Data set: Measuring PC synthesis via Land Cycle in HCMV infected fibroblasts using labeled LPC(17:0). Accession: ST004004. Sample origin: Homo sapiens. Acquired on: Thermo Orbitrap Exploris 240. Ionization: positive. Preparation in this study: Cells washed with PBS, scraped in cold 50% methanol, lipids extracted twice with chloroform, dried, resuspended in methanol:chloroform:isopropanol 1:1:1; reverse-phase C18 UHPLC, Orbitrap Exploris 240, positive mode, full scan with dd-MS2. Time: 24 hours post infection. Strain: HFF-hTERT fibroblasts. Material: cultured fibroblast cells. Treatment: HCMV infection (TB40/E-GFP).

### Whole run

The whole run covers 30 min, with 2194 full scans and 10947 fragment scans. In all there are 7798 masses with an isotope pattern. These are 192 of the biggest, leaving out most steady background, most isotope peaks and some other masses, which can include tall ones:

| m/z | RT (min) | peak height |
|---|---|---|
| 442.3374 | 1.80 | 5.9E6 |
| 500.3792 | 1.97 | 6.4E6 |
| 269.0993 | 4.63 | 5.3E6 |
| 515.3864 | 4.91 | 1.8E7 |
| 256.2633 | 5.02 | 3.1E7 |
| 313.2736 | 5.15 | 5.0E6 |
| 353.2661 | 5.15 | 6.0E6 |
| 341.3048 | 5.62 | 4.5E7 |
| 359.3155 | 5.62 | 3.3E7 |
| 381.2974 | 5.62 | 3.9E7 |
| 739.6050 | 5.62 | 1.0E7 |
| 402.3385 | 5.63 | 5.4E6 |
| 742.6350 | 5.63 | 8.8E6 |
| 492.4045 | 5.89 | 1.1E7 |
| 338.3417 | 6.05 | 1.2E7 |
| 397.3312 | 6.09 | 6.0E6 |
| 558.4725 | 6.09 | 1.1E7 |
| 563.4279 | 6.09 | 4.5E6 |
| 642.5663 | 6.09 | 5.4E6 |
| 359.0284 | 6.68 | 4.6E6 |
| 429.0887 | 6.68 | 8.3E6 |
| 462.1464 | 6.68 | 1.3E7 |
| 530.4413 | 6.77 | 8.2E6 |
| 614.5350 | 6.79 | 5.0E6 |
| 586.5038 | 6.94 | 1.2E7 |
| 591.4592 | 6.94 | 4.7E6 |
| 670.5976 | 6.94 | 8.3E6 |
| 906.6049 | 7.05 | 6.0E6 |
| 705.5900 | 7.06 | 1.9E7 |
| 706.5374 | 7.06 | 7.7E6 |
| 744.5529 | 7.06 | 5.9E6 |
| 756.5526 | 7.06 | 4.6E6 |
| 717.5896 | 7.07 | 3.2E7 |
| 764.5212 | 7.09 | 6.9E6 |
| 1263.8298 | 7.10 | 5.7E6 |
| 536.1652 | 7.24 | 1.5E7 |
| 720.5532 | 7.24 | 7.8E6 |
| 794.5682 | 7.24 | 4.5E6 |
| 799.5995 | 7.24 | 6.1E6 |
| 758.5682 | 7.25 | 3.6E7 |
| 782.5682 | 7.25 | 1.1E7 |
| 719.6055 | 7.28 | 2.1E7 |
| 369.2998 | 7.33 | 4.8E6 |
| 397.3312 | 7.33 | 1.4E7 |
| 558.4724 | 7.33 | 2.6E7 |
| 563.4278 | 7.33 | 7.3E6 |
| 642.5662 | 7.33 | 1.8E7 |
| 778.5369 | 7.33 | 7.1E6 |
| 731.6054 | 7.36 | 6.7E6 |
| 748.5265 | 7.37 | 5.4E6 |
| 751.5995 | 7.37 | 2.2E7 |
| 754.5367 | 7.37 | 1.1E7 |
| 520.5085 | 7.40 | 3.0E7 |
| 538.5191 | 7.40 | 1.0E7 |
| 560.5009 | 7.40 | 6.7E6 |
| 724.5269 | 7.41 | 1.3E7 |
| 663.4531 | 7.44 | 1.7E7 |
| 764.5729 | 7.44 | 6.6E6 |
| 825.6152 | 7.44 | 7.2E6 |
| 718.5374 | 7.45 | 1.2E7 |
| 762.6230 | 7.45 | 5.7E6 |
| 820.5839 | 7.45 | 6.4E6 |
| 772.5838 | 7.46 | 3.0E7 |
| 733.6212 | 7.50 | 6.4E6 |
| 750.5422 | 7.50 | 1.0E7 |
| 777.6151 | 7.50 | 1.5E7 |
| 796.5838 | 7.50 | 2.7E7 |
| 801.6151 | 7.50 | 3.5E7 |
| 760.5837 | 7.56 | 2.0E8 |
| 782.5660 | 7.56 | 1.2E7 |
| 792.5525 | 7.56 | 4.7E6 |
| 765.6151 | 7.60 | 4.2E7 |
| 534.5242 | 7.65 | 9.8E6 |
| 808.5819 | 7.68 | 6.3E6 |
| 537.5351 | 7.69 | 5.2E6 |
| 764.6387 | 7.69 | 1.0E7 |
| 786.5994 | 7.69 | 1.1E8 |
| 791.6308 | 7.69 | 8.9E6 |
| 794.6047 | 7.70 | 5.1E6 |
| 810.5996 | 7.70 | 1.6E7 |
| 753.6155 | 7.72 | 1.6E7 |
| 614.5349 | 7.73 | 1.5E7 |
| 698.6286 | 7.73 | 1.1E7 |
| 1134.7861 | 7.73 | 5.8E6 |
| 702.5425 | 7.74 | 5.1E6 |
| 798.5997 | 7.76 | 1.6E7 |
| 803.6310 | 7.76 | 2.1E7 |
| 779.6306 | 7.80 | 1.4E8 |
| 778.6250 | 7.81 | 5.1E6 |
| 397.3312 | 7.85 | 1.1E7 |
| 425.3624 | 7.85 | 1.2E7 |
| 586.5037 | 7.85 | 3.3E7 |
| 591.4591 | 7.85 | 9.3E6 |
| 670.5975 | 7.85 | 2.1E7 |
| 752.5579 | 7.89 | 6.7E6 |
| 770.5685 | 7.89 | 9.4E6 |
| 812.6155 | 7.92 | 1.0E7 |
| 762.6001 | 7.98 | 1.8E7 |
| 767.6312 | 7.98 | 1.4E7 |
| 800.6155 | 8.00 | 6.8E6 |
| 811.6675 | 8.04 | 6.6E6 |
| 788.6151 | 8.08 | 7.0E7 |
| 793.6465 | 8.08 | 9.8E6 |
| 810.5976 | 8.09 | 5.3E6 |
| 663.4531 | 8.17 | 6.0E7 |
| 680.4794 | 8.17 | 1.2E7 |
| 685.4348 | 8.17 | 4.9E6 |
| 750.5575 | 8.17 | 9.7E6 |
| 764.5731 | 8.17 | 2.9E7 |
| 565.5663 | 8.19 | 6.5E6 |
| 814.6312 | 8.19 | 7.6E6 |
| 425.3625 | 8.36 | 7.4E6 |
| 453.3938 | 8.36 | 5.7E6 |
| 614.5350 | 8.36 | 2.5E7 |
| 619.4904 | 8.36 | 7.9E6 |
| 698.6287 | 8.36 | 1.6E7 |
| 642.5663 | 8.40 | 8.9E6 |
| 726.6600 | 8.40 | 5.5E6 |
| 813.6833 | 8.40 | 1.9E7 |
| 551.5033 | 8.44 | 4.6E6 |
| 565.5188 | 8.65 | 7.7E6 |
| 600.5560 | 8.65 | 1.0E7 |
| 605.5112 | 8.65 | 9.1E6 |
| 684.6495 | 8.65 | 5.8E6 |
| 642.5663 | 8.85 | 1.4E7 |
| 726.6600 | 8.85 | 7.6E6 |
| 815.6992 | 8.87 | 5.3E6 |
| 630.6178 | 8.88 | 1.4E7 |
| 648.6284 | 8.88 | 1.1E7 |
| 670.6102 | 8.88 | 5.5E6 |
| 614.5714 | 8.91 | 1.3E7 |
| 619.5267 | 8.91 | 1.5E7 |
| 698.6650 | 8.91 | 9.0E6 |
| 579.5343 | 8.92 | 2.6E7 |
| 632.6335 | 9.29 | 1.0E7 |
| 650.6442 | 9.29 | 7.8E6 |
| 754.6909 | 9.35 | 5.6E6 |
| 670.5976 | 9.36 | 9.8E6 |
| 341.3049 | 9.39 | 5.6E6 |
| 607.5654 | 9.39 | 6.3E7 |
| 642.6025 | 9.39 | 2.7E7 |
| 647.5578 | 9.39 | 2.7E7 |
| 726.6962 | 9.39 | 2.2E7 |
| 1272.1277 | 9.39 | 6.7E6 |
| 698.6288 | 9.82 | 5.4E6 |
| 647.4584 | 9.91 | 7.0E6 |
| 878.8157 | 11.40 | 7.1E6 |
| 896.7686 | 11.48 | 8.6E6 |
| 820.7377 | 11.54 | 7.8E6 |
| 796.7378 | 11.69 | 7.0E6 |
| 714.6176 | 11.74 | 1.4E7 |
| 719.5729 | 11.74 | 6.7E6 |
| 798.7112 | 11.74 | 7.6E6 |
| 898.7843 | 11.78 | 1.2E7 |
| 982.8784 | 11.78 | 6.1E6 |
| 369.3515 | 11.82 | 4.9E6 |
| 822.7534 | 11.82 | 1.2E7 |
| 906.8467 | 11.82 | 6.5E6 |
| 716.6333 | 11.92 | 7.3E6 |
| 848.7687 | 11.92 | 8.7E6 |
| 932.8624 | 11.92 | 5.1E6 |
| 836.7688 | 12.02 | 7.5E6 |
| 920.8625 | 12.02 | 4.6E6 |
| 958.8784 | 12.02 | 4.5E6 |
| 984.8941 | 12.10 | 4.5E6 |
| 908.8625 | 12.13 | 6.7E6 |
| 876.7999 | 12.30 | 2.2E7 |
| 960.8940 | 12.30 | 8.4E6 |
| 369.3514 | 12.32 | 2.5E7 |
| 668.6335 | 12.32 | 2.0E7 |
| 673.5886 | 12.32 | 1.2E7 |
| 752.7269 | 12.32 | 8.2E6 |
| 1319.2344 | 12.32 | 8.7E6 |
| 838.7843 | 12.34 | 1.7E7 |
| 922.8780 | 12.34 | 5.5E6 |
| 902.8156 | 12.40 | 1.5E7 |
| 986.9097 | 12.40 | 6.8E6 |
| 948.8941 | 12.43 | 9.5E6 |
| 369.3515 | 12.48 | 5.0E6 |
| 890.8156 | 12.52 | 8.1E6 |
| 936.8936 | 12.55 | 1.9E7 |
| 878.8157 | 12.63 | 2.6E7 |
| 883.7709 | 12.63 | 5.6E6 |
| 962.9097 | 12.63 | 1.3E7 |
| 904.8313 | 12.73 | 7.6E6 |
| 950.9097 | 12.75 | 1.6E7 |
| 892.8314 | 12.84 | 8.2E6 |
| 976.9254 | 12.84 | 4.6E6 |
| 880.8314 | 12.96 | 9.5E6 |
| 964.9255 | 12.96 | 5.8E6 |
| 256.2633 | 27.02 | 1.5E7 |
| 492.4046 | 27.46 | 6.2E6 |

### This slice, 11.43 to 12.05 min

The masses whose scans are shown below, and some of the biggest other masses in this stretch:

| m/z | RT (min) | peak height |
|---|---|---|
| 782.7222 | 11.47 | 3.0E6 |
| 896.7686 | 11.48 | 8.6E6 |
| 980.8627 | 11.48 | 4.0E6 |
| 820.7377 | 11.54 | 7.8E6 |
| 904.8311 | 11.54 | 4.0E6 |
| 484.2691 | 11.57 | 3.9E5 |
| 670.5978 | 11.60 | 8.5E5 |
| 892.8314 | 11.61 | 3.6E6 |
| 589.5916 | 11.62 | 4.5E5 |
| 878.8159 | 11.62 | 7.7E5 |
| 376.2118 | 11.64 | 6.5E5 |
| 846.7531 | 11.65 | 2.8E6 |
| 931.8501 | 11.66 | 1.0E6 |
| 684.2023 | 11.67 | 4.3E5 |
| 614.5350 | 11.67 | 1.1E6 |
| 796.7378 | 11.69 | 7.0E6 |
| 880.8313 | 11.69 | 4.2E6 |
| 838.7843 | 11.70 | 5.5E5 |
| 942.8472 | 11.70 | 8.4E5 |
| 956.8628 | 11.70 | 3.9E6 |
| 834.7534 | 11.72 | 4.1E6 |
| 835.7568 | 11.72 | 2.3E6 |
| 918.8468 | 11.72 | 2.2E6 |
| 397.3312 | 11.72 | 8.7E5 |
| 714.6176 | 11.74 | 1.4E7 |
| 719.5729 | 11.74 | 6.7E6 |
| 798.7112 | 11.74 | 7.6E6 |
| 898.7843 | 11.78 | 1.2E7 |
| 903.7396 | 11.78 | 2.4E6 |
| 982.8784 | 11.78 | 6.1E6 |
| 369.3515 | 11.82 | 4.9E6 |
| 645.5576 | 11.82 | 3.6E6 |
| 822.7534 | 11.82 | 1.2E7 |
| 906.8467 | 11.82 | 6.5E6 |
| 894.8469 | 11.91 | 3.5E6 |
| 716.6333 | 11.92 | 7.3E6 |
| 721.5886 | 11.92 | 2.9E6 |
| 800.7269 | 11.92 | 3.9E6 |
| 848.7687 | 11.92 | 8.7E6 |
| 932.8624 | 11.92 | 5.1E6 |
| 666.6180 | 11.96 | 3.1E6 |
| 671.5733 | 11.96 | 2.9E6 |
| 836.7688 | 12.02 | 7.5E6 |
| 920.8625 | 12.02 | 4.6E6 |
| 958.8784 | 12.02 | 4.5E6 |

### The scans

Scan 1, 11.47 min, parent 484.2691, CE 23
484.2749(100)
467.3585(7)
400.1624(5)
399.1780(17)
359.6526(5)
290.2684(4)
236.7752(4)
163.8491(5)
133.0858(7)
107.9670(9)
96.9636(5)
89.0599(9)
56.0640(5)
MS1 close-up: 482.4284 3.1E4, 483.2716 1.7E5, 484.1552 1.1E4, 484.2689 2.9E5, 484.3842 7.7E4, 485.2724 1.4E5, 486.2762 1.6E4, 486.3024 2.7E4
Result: Unknown.

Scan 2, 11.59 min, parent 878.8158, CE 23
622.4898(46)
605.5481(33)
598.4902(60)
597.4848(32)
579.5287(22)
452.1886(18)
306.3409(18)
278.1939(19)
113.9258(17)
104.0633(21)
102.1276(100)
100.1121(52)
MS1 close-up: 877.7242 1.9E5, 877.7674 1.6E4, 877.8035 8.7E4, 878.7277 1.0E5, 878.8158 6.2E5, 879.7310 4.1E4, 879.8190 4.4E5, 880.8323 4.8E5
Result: Tentative composition C55H108NO6+.

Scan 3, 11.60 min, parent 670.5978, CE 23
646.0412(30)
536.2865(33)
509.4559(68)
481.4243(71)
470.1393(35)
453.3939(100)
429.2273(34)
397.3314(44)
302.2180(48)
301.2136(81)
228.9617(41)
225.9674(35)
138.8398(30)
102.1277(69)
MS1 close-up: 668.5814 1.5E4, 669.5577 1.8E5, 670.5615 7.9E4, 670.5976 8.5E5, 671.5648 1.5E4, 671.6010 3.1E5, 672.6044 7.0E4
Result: Tentative composition C40H80NO6+.

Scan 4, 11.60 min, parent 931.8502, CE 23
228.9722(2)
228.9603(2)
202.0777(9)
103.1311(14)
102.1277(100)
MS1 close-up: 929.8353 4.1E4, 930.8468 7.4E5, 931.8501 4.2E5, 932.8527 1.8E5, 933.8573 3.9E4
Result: The ion is C59H112NO6+. What was isolated is the M+1 isotope of that ion. Confidence 0.91.

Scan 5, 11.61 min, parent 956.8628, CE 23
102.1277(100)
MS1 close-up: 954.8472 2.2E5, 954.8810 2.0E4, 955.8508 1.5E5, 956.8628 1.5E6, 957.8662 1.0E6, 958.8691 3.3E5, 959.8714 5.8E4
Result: The ion is C61H114NO6+. Confidence 0.94. Class: Glycerolipids. A better scan would help confirm this.

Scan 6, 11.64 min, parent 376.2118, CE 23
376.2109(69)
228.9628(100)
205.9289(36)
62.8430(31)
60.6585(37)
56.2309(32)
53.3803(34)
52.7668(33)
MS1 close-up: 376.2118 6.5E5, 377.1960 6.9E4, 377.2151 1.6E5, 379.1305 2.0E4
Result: Tentative composition C21H30NO5+. A better scan would help confirm this. Much of the strong signal is not assigned to this ion.

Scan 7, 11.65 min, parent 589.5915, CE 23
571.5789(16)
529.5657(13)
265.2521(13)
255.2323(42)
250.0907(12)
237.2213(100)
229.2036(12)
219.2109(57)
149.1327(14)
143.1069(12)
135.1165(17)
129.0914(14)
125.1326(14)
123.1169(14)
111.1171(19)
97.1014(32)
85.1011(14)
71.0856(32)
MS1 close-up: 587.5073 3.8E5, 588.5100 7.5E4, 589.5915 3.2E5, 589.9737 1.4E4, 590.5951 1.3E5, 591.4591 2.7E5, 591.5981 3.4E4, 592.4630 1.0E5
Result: Tentative composition C40H77O2+. Confidence 0.81.
Fragment ions: 265.2521: C18H33O+; 255.2323: C16H31O2+; 237.2213: C16H29O+; 219.2109: C16H27+; 149.1327: C11H17+; 143.1069: C8H15O2+; 135.1165: C10H15+; 129.0914: C7H13O2+; 125.1326: C9H17+; 123.1169: C9H15+; 111.1171: C8H15+; 97.1014: C7H13+; 85.1011: C6H13+; 71.0856: C5H11+

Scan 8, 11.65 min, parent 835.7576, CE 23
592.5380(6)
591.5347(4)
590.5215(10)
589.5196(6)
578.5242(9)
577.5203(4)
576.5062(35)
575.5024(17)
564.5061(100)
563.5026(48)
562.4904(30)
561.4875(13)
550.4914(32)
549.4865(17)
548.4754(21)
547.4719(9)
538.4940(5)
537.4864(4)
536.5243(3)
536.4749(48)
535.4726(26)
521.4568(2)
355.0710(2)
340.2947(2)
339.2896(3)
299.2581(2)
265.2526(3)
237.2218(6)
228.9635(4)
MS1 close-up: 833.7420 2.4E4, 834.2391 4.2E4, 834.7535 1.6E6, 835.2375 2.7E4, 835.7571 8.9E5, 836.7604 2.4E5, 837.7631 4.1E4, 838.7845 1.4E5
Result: The ion is C52H100NO6+. What was isolated is the M+1 isotope of that ion.

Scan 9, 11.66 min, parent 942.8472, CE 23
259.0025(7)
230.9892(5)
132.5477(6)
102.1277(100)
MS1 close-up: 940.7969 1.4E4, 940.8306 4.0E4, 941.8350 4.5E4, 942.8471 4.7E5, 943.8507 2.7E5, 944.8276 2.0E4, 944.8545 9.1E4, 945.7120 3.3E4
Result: Tentative composition C60H112NO6+. Confidence 0.83. Class: Glycerolipids.

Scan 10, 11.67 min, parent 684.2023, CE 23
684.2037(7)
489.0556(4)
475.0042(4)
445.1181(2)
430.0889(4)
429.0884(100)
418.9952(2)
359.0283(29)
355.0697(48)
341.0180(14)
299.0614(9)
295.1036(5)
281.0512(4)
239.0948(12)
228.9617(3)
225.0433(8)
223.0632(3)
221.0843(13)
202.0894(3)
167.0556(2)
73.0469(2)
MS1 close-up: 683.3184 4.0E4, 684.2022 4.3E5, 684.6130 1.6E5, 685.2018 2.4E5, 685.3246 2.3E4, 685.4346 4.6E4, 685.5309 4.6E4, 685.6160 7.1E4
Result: Reads as siloxane background ion. Confidence 0.95.

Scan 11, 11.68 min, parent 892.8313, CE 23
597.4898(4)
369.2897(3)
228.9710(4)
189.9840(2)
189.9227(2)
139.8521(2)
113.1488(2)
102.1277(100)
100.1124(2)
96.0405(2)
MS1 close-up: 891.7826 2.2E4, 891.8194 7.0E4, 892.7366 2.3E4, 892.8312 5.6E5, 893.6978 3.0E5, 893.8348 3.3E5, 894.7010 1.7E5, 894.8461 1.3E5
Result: Tentative composition C56H110NO6+. A better scan would help confirm this. Confidence 0.74.

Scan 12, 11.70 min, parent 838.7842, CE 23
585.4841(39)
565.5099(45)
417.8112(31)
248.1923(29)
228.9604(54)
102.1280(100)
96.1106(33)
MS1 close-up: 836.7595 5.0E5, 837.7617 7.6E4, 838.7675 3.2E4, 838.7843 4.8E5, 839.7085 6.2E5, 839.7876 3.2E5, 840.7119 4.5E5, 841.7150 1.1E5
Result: Tentative composition C52H104NO6+.

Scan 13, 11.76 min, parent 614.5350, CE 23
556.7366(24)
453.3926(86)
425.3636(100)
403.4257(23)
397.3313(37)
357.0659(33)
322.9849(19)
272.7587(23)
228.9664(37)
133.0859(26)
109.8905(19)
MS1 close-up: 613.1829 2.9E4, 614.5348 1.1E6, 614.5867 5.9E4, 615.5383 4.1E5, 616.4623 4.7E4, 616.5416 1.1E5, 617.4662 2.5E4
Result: Tentative composition C36H72NO6+.
Fragment ions: 453.3926: C28H53O4+; 425.3636: C26H49O4+; 397.3313: C24H45O4+

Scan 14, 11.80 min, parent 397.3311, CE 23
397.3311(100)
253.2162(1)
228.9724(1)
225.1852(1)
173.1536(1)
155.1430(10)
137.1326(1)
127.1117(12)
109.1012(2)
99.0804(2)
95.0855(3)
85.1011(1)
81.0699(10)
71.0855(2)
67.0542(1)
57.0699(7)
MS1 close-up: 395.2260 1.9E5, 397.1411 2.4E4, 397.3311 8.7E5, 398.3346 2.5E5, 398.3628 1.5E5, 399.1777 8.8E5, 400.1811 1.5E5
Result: The ion is C24H45O4+. Confidence 0.99. Class: Fatty Acyls. Possibly formed in the source.
Fragment ions: 397.3311: C24H45O4+ (precursor); 253.2162: C16H29O2+; 225.1852: C14H25O2+; 173.1536: C10H21O2+; 155.1430: C10H19O+; 137.1326: C10H17+; 127.1117: C8H15O+; 109.1012: C8H13+; 99.0804: C6H11O+; 95.0855: C7H11+; 85.1011: C6H13+; 81.0699: C6H9+; 71.0855: C5H11+; 67.0542: C5H7+; 57.0699: C4H9+

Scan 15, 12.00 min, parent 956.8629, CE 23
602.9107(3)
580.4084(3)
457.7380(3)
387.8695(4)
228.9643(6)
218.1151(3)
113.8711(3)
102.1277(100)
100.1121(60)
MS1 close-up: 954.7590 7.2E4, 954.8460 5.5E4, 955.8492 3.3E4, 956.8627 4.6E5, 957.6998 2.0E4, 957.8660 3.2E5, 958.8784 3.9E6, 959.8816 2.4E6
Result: The ion is C61H114NO6+. Confidence 0.94. Class: Glycerolipids.

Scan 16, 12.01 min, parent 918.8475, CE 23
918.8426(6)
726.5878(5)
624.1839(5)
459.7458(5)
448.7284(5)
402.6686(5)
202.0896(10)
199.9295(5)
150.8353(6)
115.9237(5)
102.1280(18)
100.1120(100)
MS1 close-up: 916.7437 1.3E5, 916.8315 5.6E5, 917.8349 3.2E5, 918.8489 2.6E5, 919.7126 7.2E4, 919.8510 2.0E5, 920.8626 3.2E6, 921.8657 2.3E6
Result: The ion is C58H112NO6+. Confidence 0.92.

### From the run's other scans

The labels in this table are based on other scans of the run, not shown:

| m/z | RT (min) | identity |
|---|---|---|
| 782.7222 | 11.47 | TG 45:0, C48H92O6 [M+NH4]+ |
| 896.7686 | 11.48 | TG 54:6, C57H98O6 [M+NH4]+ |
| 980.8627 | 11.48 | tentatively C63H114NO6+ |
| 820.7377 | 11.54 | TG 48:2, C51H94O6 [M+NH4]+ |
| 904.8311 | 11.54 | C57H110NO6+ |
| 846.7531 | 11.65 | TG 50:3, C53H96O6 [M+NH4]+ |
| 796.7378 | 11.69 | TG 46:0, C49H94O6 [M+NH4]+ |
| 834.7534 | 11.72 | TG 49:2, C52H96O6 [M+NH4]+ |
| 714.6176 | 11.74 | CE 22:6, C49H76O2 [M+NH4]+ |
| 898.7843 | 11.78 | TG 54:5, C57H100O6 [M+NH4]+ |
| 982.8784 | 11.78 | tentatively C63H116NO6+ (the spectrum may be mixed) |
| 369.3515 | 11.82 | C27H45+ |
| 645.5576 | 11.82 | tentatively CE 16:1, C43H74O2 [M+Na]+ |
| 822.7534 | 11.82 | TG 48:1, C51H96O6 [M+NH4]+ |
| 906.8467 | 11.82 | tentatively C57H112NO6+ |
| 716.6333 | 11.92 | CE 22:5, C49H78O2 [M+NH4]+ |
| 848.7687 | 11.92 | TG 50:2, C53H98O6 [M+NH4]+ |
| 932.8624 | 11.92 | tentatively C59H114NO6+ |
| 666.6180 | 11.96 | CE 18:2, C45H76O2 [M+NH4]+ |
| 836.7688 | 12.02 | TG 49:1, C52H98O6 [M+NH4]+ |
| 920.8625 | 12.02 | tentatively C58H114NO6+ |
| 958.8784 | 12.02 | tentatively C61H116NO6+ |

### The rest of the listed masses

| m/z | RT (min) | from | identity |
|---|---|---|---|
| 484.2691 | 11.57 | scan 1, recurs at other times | not assigned (perhaps background, or a peak's tail) |
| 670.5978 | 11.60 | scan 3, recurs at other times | tentatively C40H80NO6+ (perhaps background, or a peak's tail) |
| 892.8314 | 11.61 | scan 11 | tentatively C56H110NO6+ |
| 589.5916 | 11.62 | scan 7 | tentatively C40H77O2+ |
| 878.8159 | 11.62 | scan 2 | tentatively C55H108NO6+ |
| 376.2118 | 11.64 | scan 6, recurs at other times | tentatively C21H30NO5+ (the spectrum may be mixed) (perhaps background, or a peak's tail) |
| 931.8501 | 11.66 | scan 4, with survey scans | probably an isotope peak of 930.8469 |
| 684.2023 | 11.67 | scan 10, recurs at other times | probably a siloxane background ion (perhaps background, or a peak's tail) |
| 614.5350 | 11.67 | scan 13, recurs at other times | tentatively C36H72NO6+ (perhaps background, or a peak's tail) |
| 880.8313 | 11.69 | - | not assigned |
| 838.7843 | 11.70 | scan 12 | tentatively C52H104NO6+ |
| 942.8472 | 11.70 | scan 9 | tentatively C60H112NO6+ |
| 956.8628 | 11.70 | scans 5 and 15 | probably C61H114NO6+ |
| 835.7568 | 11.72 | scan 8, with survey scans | probably an isotope peak of 834.7534 |
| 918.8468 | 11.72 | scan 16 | C58H112NO6+ |
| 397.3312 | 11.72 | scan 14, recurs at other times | C24H45O4+ (perhaps background, or a peak's tail) |
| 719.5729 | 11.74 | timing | probably [M+Na]+ of the molecule that gives 714.6176 (CE 22:6) |
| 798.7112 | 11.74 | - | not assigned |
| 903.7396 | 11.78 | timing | probably [M+Na]+ of the molecule that gives 898.7843 (TG 54:5) |
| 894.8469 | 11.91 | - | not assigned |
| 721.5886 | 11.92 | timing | probably [M+Na]+ of the molecule that gives 716.6333 (CE 22:5) |
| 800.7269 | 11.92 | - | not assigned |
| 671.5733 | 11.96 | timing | probably [M+Na]+ of the molecule that gives 666.6180 (CE 18:2) |

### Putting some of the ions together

- At 11.74 min, 2 masses probably come from one molecule, CE 22:6 (C49H76O2): 714.6176 [M+NH4]+ and 719.5729 [M+Na]+.
- At 11.78 min, 2 masses probably come from one molecule, TG 54:5 (C57H100O6): 898.7843 [M+NH4]+ and 903.7396 [M+Na]+.
- At 11.92 min, 2 masses probably come from one molecule, CE 22:5 (C49H78O2): 716.6333 [M+NH4]+ and 721.5886 [M+Na]+.
- At 11.96 min, 2 masses probably come from one molecule, CE 18:2 (C45H76O2): 666.6180 [M+NH4]+ and 671.5733 [M+Na]+.